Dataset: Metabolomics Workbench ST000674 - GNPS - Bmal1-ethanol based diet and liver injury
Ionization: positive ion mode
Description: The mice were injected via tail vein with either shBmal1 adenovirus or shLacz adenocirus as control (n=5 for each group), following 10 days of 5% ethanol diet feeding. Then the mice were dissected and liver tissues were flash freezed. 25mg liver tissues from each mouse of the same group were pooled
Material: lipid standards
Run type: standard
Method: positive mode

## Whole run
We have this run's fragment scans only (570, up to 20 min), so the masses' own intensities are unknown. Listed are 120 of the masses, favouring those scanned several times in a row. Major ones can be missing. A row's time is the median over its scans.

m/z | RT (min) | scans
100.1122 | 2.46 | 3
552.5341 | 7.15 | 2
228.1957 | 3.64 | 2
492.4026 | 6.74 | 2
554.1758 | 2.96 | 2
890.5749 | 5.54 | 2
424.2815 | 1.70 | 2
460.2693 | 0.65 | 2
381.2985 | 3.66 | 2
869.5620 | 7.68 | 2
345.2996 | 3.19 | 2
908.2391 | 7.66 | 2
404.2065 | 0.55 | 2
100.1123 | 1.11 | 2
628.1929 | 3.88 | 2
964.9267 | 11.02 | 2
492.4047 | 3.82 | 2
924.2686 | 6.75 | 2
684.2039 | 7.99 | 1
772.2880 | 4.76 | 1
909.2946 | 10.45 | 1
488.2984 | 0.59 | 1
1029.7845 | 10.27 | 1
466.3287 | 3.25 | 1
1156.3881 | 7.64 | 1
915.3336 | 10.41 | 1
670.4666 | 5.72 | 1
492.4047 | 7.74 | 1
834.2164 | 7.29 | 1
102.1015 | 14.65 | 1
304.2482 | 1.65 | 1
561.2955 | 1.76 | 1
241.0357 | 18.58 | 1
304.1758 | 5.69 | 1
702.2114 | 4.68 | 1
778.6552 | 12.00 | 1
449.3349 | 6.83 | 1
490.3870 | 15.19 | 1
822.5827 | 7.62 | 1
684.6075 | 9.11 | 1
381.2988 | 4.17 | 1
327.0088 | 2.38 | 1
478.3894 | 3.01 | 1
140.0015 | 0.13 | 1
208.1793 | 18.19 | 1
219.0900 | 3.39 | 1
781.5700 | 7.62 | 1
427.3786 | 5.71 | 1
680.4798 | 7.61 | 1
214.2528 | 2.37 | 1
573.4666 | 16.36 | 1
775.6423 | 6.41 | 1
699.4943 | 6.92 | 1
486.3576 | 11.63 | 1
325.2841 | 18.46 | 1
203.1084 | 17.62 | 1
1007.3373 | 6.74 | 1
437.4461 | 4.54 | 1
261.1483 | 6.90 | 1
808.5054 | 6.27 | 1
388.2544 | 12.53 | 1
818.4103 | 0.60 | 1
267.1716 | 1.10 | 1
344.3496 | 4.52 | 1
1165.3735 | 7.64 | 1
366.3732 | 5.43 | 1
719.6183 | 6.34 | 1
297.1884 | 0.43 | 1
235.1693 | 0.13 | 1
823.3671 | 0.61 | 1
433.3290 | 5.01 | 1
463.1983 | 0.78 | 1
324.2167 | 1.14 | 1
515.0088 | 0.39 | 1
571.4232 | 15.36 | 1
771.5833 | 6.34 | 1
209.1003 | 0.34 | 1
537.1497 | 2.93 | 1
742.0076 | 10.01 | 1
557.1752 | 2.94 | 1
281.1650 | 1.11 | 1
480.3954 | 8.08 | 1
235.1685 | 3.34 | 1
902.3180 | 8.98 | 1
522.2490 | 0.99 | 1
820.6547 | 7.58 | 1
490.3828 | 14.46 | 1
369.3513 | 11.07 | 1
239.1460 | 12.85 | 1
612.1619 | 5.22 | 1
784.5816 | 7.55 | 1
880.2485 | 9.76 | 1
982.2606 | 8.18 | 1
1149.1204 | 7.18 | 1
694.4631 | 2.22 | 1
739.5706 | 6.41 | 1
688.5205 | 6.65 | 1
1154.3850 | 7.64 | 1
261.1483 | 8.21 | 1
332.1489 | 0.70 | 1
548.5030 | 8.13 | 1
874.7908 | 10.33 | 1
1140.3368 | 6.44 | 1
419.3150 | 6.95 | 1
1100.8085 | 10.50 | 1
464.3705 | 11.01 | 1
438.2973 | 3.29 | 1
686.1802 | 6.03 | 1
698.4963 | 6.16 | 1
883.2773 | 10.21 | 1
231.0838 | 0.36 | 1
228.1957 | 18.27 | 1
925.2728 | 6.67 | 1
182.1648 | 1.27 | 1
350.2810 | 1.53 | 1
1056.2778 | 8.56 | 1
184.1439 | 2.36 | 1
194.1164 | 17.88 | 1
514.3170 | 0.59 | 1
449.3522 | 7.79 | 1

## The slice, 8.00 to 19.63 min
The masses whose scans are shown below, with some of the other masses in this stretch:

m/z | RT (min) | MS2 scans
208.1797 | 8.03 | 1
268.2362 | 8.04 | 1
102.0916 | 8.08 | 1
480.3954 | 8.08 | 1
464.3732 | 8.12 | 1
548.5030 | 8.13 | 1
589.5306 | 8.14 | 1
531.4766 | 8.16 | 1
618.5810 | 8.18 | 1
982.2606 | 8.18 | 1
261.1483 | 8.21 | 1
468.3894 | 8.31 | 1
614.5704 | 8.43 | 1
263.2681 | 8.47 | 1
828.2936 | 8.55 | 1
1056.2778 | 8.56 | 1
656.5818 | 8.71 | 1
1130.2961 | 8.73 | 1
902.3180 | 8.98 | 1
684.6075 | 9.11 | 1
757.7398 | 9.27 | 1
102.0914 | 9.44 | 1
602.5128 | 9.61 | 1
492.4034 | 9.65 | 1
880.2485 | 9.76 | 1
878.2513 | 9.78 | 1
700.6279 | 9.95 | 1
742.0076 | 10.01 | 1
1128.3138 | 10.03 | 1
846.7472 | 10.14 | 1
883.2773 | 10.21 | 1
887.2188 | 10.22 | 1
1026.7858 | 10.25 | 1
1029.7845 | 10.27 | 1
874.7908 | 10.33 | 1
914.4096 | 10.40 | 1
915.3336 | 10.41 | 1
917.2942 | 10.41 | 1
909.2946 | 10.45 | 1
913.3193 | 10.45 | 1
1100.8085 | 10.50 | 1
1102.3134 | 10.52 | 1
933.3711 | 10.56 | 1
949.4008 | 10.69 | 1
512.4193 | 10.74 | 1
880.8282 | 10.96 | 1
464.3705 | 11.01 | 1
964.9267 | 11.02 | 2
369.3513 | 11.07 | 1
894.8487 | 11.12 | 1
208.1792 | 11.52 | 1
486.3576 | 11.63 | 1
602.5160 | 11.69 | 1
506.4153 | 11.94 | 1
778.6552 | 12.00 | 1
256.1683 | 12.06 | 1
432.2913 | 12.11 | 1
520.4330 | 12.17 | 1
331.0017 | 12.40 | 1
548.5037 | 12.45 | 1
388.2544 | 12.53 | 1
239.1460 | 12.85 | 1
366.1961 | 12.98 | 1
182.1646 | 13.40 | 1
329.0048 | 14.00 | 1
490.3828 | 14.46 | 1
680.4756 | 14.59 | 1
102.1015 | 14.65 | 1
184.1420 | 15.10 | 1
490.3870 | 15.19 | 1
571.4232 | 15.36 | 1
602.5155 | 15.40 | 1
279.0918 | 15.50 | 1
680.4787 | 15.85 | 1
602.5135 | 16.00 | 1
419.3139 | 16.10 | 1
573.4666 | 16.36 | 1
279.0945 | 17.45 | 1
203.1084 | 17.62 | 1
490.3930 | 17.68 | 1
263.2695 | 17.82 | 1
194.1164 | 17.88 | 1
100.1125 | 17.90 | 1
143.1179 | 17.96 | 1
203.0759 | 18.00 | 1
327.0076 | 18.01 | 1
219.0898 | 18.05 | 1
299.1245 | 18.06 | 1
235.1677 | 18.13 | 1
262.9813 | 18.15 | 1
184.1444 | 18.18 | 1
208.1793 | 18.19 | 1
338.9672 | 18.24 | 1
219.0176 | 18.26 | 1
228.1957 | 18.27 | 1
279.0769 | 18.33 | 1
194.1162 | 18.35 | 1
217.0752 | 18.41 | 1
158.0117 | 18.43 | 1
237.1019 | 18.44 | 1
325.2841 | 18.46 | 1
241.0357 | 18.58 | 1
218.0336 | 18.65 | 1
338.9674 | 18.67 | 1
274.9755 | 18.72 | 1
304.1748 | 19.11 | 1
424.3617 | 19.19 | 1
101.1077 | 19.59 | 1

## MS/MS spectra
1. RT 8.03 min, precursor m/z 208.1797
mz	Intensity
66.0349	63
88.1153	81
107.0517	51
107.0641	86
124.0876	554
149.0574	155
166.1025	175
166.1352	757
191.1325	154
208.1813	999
Ion C12H22N3+, likely [M+H]+ of C12H21N3; structure open. Confidence 0.78.
Peaks:
66.0349 = C4H4N+
124.0876 = C6H10N3+ (C6H12 lost)
166.1352 = C9H16N3+ (C3H6 lost)
208.1813 = precursor

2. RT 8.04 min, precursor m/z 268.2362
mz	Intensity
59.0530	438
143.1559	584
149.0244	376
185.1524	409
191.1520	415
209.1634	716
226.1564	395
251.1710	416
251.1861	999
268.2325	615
Mass differences fit C3H9N to 209.1634. Fragments with one fitting formula: 143.1559 C8H19N2+.

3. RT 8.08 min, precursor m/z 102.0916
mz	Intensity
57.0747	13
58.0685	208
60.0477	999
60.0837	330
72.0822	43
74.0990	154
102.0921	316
Tentative composition C5H12NO+.

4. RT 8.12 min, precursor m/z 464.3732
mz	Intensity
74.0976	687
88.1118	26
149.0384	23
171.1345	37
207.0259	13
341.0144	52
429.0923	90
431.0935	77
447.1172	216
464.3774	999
Tentative composition C28H50NO4+. Confidence 0.74. Class: Steroids and steroid derivatives. A better scan would help confirm this.
Peaks:
74.0976 = C4H12N+
464.3774 = precursor

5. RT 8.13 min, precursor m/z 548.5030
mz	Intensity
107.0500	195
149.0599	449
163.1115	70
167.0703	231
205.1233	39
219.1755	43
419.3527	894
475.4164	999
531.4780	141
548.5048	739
Ion formula C35H66NO3+; adduct and structure open. Confidence 1.00.
Peaks:
107.0500 = C7H7O+
149.0599 = C9H9O2+
163.1115 = C11H15O+
167.0703 = C9H11O3+
219.1755 = C15H23O+
419.3527 = C27H47O3+
475.4164 = C31H55O3+ (C4H11N lost)
531.4780 = C35H63O3+ (NH3 lost)
548.5048 = precursor

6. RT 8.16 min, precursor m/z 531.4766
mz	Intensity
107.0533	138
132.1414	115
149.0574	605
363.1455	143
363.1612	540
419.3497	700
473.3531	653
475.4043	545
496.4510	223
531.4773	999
Ion formula C35H63O3+; adduct and structure open. This ion alone may not settle the call.

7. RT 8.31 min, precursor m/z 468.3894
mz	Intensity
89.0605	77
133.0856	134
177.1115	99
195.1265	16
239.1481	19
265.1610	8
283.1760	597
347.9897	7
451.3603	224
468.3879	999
Tentatively Hexaethylene glycol monododecyl ether, CCCCCCCCCCCCOCCOCCOCCOCCOCCOCCO or a related isomer (C24H50O7, [M+NH4]+). Confidence 0.51. Class: Organooxygen compounds.
Peaks:
283.1760 = C12H27O7+
451.3603 = C24H51O7+ (NH3 lost)
468.3879 = precursor
Candidates for C24H50O7 [M+NH4]+, with the chance of each:
Hexaethylene glycol monododecyl ether, CCCCCCCCCCCCOCCOCCOCCOCCOCCOCCO 27%
CCCCCCCCCCC(C)OCCOCCOCCOCCOCCOCCO (in silico) 4%
CCCCCCCC(CCCC)OCCOCCOCCOCCOCCOCCO 3%
something else 66%

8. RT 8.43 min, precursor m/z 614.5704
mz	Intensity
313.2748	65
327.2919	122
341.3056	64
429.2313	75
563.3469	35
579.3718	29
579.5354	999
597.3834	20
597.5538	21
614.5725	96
Tentative composition C37H76NO5+.
Peaks:
313.2748 = C19H37O3+
327.2919 = C20H39O3+
341.3056 = C21H41O3+
579.5354 = C37H71O4+ (H2O + NH3 lost)
614.5725 = precursor

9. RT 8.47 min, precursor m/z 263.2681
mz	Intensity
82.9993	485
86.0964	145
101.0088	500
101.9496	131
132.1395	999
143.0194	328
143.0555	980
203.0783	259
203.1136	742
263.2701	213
The ion at 132.1395 would be the monomer if this is a proton-bound dimer. Fragments with one fitting formula: 132.1395 C7H18NO+.

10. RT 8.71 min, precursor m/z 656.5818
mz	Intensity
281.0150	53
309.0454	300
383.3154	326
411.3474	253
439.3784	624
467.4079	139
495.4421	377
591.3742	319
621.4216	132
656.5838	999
Ion formula C39H78NO6+; adduct and structure open. Confidence 0.99. Class: Glycerolipids.
Peaks:
383.3154 = C23H43O4+
411.3474 = C25H47O4+
439.3784 = C27H51O4+
467.4079 = C29H55O4+
495.4421 = C31H59O4+
656.5838 = precursor

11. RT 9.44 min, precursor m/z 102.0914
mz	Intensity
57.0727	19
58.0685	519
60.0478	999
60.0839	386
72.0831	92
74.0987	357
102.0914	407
Tentative composition C5H12NO+.

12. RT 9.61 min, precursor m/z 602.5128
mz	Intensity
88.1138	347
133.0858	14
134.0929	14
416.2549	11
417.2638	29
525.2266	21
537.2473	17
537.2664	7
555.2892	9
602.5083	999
Fragments with one fitting formula: 88.1138 C5H14N+. Tentative formulas, best first: C38H68NO4+, score 0.22.

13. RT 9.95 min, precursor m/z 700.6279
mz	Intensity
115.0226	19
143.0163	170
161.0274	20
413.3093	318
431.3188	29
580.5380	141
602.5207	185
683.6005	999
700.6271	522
Tentatively octadecyl 3-(3-octadecoxy-3-oxopropyl)sulfanylpropanoate, CCCCCCCCCCCCCCCCCCOC(=O)CCSCCC(=O)OCCCCCCCCCCCCCCCCCC or a related isomer (C42H82O4S, [M+NH4]+). Confidence 0.52.
Peaks:
143.0163 = C6H7O2S+
602.5207 = C35H72NO4S+ (C7H14 lost)
683.6005 = C42H83O4S+ (NH3 lost)
700.6271 = precursor

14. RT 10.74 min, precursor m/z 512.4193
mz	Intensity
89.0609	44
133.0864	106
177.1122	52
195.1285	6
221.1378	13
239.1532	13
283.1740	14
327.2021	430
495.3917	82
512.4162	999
Ion C26H58NO8+, likely [M+NH4]+ of C26H54O8; structure open. Confidence 0.97. Class: Organooxygen compounds.
Peaks:
89.0609 = C4H9O2+
133.0864 = C6H13O3+
177.1122 = C8H17O4+
327.2021 = C14H31O8+
495.3917 = C26H55O8+ (NH3 lost)
512.4162 = precursor
Candidates for C26H54O8 [M+NH4]+, with the chance of each:
Dodecylheptaglycol, CCCCCCCCCCCCOCCOCCOCCOCCOCCOCCOCCO 14%
CCCCCCCCCCC(C)OCCOCCOCCOCCOCCOCCOCCO (in silico) 7%
CCCCCCCC(CCCC)OCCOCCOCCOCCOCCOCCOCCO 6%
something else 73%

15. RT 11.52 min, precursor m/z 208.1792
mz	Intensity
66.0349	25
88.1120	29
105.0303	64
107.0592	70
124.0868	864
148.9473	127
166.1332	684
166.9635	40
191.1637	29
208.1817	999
Tentative composition C12H22N3+. Confidence 0.62.
Peaks:
107.0592 = C6H7N2+
124.0868 = C6H10N3+ (C6H12 lost)
166.1332 = C9H16N3+ (C3H6 lost)
208.1817 = precursor
Candidates for C12H21N3 [M+H]+, with the chance of each:
4,6-dimethyl-N,N-dipropylpyrimidin-2-amine, CCCN(CCC)c1nc(C)cc(C)n1 28%
something else 72%

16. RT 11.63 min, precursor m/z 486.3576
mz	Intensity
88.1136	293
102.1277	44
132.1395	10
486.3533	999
Tentative composition C28H49NNaO4+. This ion alone may not settle the call. Confidence 0.63.
Peaks:
88.1136 = C5H14N+
102.1277 = C6H16N+
486.3533 = precursor

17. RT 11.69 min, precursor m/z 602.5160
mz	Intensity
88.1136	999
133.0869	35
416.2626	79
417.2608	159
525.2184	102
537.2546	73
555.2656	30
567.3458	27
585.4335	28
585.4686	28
Fragments with one fitting formula: 88.1136 C5H14N+. Tentative formulas, best first: C38H68NO4+, score 0.17.

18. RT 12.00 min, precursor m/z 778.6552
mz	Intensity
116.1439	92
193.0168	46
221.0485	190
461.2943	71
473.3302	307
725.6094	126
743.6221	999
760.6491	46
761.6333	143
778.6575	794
Mass differences fit NH3 to 761.6333, H2O + NH3 to 743.6221. Fragments with one fitting formula: 116.1439 C7H18N+.

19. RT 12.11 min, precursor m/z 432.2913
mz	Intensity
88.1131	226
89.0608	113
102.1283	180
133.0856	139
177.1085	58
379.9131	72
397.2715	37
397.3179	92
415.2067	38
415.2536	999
Fragments with one fitting formula: 102.1283 C6H16N+, 89.0608 C4H9O2+, 88.1131 C5H14N+.

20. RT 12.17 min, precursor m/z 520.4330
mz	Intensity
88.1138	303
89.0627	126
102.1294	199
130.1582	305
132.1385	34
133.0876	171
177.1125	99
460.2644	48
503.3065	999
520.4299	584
Fragments with one fitting formula: 130.1582 C8H20N+, 102.1294 C6H16N+, 88.1138 C5H14N+.

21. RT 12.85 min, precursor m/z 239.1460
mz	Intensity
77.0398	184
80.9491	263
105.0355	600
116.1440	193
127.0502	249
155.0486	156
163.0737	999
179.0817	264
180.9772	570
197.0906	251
Fragments with one fitting formula: 116.1440 C7H18N+.

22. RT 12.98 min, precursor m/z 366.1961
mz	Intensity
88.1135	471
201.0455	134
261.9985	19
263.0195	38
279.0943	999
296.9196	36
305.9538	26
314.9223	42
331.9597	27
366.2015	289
Fragments with one fitting formula: 88.1135 C5H14N+. Tentative formulas, best first: C25H24N3+, score 0.35.

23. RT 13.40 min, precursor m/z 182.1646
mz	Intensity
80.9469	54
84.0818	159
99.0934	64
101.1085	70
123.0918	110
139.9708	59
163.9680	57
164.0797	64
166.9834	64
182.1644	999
Tentative composition C10H20N3+. The call may need more than this one scan. Confidence 0.67.
Peaks:
84.0818 = C5H10N+ (C5H10N2 lost)
99.0934 = C5H11N2+ (C5H9N lost)
101.1085 = C5H13N2+ (C5H7N lost)
123.0918 = C7H11N2+ (C3H9N lost)
182.1644 = precursor

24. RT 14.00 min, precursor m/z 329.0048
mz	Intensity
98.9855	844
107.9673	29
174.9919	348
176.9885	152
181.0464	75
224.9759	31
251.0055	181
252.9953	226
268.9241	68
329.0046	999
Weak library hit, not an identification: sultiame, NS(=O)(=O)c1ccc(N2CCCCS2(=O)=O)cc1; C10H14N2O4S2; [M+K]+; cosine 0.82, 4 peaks.

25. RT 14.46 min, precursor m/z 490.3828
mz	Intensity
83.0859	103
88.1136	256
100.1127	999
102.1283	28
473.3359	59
Fragments with one fitting formula: 100.1127 C6H14N+, 88.1136 C5H14N+, 83.0859 C6H11+.

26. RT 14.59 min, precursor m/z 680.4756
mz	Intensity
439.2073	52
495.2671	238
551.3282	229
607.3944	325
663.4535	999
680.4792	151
[M+NH4]+ of C42H63O4P; probably Tris(2,4-di-tert-butylphenyl)phosphate, CC(C)(C)c1ccc(OP(=O)(Oc2ccc(C(C)(C)C)cc2C(C)(C)C)Oc2ccc(C(C)(C)C)cc2C(C)(C)C)c(C(C)(C)C)c1 or a near isomer. Confidence 0.78. Class: Organic phosphoric acids and derivatives.
Peaks:
439.2073 = C26H32O4P+
495.2671 = C30H40O4P+
551.3282 = C34H48O4P+
607.3944 = C38H56O4P+ (C4H11N lost)
663.4535 = C42H64O4P+ (NH3 lost)
680.4792 = precursor
Candidates for C42H63O4P [M+NH4]+, with the chance of each:
Tris(2,4-di-tert-butylphenyl)phosphate, CC(C)(C)c1ccc(OP(=O)(Oc2ccc(C(C)(C)C)cc2C(C)(C)C)Oc2ccc(C(C)(C)C)cc2C(C)(C)C)c(C(C)(C)C)c1 36%
tris(3,5-ditert-butylphenyl) phosphate, CC(C)(C)c1cc(OP(=O)(Oc2cc(C(C)(C)C)cc(C(C)(C)C)c2)Oc2cc(C(C)(C)C)cc(C(C)(C)C)c2)cc(C(C)(C)C)c1 4%
something else 60%

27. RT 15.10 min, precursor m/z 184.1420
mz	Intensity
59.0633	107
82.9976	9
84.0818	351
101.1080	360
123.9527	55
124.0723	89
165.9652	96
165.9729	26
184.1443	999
Fragments with one fitting formula: 101.1080 C5H13N2+.

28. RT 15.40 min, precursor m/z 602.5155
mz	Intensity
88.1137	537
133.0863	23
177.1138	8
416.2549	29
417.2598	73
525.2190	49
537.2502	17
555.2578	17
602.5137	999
Fragments with one fitting formula: 88.1137 C5H14N+. Tentative formulas, best first: C38H68NO4+, score 0.25.

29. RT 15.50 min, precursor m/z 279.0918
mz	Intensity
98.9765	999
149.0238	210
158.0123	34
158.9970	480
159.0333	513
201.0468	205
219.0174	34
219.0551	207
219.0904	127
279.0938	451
Likely metal adduct ion. Confidence 0.56.

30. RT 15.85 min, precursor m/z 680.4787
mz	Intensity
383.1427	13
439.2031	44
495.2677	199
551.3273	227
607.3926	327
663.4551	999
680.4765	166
[M+NH4]+ of C42H63O4P; probably Tris(2,4-di-tert-butylphenyl)phosphate, CC(C)(C)c1ccc(OP(=O)(Oc2ccc(C(C)(C)C)cc2C(C)(C)C)Oc2ccc(C(C)(C)C)cc2C(C)(C)C)c(C(C)(C)C)c1 or a near isomer. Confidence 0.78.
Peaks:
439.2031 = C26H32O4P+
495.2677 = C30H40O4P+
551.3273 = C34H48O4P+
607.3926 = C38H56O4P+ (C4H11N lost)
663.4551 = C42H64O4P+ (NH3 lost)
680.4765 = precursor
Candidates for C42H63O4P [M+NH4]+, with the chance of each:
Tris(2,4-di-tert-butylphenyl)phosphate, CC(C)(C)c1ccc(OP(=O)(Oc2ccc(C(C)(C)C)cc2C(C)(C)C)Oc2ccc(C(C)(C)C)cc2C(C)(C)C)c(C(C)(C)C)c1 36%
tris(3,5-ditert-butylphenyl) phosphate, CC(C)(C)c1cc(OP(=O)(Oc2cc(C(C)(C)C)cc(C(C)(C)C)c2)Oc2cc(C(C)(C)C)cc(C(C)(C)C)c2)cc(C(C)(C)C)c1 4%
something else 60%

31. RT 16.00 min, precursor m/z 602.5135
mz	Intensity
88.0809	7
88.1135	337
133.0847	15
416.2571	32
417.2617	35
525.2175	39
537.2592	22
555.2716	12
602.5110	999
Fragments with one fitting formula: 88.1135 C5H14N+. Tentative formulas, best first: C38H68NO4+, score 0.23.

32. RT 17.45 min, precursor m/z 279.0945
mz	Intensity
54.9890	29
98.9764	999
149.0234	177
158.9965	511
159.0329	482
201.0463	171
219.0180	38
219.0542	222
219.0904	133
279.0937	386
Ion formula C18H16OP+; adduct and structure open. Some main peaks are unassigned, so the spectrum may be mixed.

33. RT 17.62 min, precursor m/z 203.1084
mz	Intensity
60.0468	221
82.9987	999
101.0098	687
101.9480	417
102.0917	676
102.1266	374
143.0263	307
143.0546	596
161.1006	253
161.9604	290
Not annotated.

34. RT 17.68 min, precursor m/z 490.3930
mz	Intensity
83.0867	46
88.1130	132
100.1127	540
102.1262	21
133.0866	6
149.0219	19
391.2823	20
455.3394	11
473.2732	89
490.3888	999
Ion C30H52NO4+, likely [M+H]+ of C30H51NO4; structure open. Confidence 0.85.
Peaks:
83.0867 = C6H11+
88.1130 = C5H14N+
100.1127 = C6H14N+
490.3888 = precursor

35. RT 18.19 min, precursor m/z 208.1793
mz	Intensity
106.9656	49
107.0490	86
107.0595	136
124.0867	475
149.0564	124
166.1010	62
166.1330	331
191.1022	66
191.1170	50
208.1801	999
Ion C12H22N3+, likely [M+H]+ of C12H21N3; structure open. Confidence 0.76.
Peaks:
107.0595 = C6H7N2+
124.0867 = C6H10N3+ (C6H12 lost)
166.1330 = C9H16N3+ (C3H6 lost)
208.1801 = precursor

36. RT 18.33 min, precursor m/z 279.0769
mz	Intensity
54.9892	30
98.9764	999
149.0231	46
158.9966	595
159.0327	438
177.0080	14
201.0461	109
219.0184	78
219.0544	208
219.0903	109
Likely metal adduct ion. Confidence 0.50.

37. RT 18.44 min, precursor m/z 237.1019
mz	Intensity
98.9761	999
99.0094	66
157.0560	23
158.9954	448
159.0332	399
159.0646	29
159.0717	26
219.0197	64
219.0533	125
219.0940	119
Likely metal adduct ion. Confidence 0.64.

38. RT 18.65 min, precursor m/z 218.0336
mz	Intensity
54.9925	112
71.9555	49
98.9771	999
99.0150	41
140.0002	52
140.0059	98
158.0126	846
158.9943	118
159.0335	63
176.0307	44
Reads as calcium adduct ion (CaC6H12NO5+). Confidence 0.62.

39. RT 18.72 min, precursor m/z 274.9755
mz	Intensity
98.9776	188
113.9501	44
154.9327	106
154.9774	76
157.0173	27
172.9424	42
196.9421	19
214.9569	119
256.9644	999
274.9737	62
Likely inorganic or metal-containing ion. Confidence 0.80.

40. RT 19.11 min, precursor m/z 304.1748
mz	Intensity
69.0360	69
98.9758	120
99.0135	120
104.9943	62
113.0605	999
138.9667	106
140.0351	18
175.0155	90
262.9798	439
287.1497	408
Ion C14H26NO6+, likely [M+NH4]+ of C14H22O6; structure open. Confidence 0.88.
Peaks:
113.0605 = C6H9O2+
287.1497 = C14H23O6+ (NH3 lost)
Candidates for C14H22O6 [M+NH4]+, with the chance of each:
C=C(C)C(=O)OCCOCCOCCOC(=O)C(=C)C 55%
something else 45%

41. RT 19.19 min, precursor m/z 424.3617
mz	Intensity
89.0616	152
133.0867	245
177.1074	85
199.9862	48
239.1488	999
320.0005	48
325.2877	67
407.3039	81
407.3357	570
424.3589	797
Tentatively Laureth-5, CCCCCCCCCCCCOCCOCCOCCOCCOCCO or a related isomer (C22H46O6, [M+NH4]+). Confidence 0.60. Class: Organooxygen compounds. A better scan would help confirm this.
Peaks:
239.1488 = C10H23O6+
407.3357 = C22H47O6+ (NH3 lost)
424.3589 = precursor

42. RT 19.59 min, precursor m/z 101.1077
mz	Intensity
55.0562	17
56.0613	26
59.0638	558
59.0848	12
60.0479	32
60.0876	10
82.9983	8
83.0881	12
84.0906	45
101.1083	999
Tentative composition C5H13N2+. May be an in-source fragment.

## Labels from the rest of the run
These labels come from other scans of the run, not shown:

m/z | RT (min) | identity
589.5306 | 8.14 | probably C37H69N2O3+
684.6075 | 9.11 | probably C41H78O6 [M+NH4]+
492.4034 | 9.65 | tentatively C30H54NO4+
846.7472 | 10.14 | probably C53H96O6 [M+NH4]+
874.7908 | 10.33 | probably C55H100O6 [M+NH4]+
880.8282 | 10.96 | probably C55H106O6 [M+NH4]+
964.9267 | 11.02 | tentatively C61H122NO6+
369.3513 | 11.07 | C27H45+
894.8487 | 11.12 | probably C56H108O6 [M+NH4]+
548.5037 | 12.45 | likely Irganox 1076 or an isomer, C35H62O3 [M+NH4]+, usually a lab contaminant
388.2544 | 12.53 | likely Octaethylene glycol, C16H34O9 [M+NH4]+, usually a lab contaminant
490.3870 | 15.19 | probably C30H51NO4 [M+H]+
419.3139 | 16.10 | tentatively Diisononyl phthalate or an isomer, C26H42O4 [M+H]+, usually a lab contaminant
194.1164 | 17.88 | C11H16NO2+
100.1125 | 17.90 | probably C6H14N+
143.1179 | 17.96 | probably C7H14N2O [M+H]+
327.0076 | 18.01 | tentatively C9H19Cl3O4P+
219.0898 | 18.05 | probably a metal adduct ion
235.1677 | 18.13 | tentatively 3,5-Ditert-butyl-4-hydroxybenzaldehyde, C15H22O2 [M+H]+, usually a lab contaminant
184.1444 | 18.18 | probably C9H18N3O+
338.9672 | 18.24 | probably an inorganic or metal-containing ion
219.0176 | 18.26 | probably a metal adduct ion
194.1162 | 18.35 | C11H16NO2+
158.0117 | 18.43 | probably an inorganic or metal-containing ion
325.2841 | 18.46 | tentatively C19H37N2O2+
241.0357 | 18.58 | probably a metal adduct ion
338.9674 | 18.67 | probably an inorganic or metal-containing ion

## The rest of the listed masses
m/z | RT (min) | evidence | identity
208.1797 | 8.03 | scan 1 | probably C12H21N3 [M+H]+
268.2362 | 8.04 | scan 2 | unknown
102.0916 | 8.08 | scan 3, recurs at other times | tentatively C5H12NO+ (perhaps background, or a peak's tail)
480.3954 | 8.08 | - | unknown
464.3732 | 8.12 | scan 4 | tentatively C28H50NO4+
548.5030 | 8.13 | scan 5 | C35H66NO3+
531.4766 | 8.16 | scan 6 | probably C35H63O3+
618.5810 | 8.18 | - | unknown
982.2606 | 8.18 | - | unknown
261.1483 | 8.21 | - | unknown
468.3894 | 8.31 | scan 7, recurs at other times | tentatively Hexaethylene glycol monododecyl ether or an isomer, C24H50O7 [M+NH4]+, usually a lab contaminant (perhaps background, or a peak's tail)
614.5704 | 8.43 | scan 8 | tentatively C37H76NO5+
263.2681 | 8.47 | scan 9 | unknown
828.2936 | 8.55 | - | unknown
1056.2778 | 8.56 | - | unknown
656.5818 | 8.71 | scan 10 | C39H78NO6+
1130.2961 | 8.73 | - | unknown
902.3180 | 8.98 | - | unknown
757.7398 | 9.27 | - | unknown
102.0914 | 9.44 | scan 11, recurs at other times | tentatively C5H12NO+ (perhaps background, or a peak's tail)
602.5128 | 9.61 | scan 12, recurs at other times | unknown (perhaps background, or a peak's tail)
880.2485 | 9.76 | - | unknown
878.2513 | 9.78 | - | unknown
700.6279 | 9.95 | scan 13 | tentatively octadecyl 3-(3-octadecoxy-3-oxopropyl)sulfanylpropanoate or an isomer, C42H82O4S [M+NH4]+, usually a lab contaminant
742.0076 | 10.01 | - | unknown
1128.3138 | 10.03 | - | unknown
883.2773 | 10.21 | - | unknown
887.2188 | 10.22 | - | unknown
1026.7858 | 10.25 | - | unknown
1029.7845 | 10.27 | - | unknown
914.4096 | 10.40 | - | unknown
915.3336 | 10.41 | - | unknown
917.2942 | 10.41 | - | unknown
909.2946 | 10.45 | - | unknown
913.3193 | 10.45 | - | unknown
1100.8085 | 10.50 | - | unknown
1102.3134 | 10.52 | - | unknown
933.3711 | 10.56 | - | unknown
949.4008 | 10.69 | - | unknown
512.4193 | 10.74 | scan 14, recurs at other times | probably C26H54O8 [M+NH4]+ (perhaps background, or a peak's tail)
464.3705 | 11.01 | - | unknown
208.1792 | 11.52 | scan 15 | tentatively C12H22N3+
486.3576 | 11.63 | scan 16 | tentatively C28H49NNaO4+
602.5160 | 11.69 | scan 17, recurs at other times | unknown (perhaps background, or a peak's tail)
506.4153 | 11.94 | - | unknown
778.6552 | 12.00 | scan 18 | unknown
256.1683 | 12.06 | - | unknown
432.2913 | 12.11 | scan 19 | unknown
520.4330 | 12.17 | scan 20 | unknown
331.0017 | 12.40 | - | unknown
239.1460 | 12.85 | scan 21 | unknown
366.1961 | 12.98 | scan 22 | unknown
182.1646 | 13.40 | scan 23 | tentatively C10H20N3+
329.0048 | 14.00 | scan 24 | unknown
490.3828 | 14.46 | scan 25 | unknown
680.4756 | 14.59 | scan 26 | likely Tris(2,4-di-tert-butylphenyl)phosphate or an isomer, C42H63O4P [M+NH4]+, usually a lab contaminant
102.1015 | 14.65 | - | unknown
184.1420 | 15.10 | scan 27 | unknown
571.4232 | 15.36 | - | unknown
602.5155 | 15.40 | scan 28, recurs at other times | unknown (perhaps background, or a peak's tail)
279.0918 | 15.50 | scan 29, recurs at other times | probably a metal adduct ion (perhaps background, or a peak's tail)
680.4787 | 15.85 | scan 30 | likely Tris(2,4-di-tert-butylphenyl)phosphate or an isomer, C42H63O4P [M+NH4]+, usually a lab contaminant
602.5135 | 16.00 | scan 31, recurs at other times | unknown (perhaps background, or a peak's tail)
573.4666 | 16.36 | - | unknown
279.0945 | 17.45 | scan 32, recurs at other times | probably C18H16OP+ (the spectrum may be mixed) (perhaps background, or a peak's tail)
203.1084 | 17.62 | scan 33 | unknown
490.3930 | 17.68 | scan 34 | probably C30H51NO4 [M+H]+
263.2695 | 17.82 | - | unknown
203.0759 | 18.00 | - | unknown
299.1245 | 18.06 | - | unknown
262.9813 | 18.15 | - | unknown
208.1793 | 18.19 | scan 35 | probably C12H21N3 [M+H]+
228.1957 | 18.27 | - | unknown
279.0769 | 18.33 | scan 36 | probably a metal adduct ion
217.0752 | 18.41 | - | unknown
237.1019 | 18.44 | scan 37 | probably a metal adduct ion
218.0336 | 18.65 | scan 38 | probably a calcium adduct ion
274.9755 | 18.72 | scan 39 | probably an inorganic or metal-containing ion
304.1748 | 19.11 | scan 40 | probably C14H22O6 [M+NH4]+
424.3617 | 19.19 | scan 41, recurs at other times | tentatively Laureth-5 or an isomer, C22H46O6 [M+NH4]+, usually a lab contaminant (perhaps background, or a peak's tail)
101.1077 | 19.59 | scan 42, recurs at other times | tentatively C5H13N2+ (perhaps background, or a peak's tail)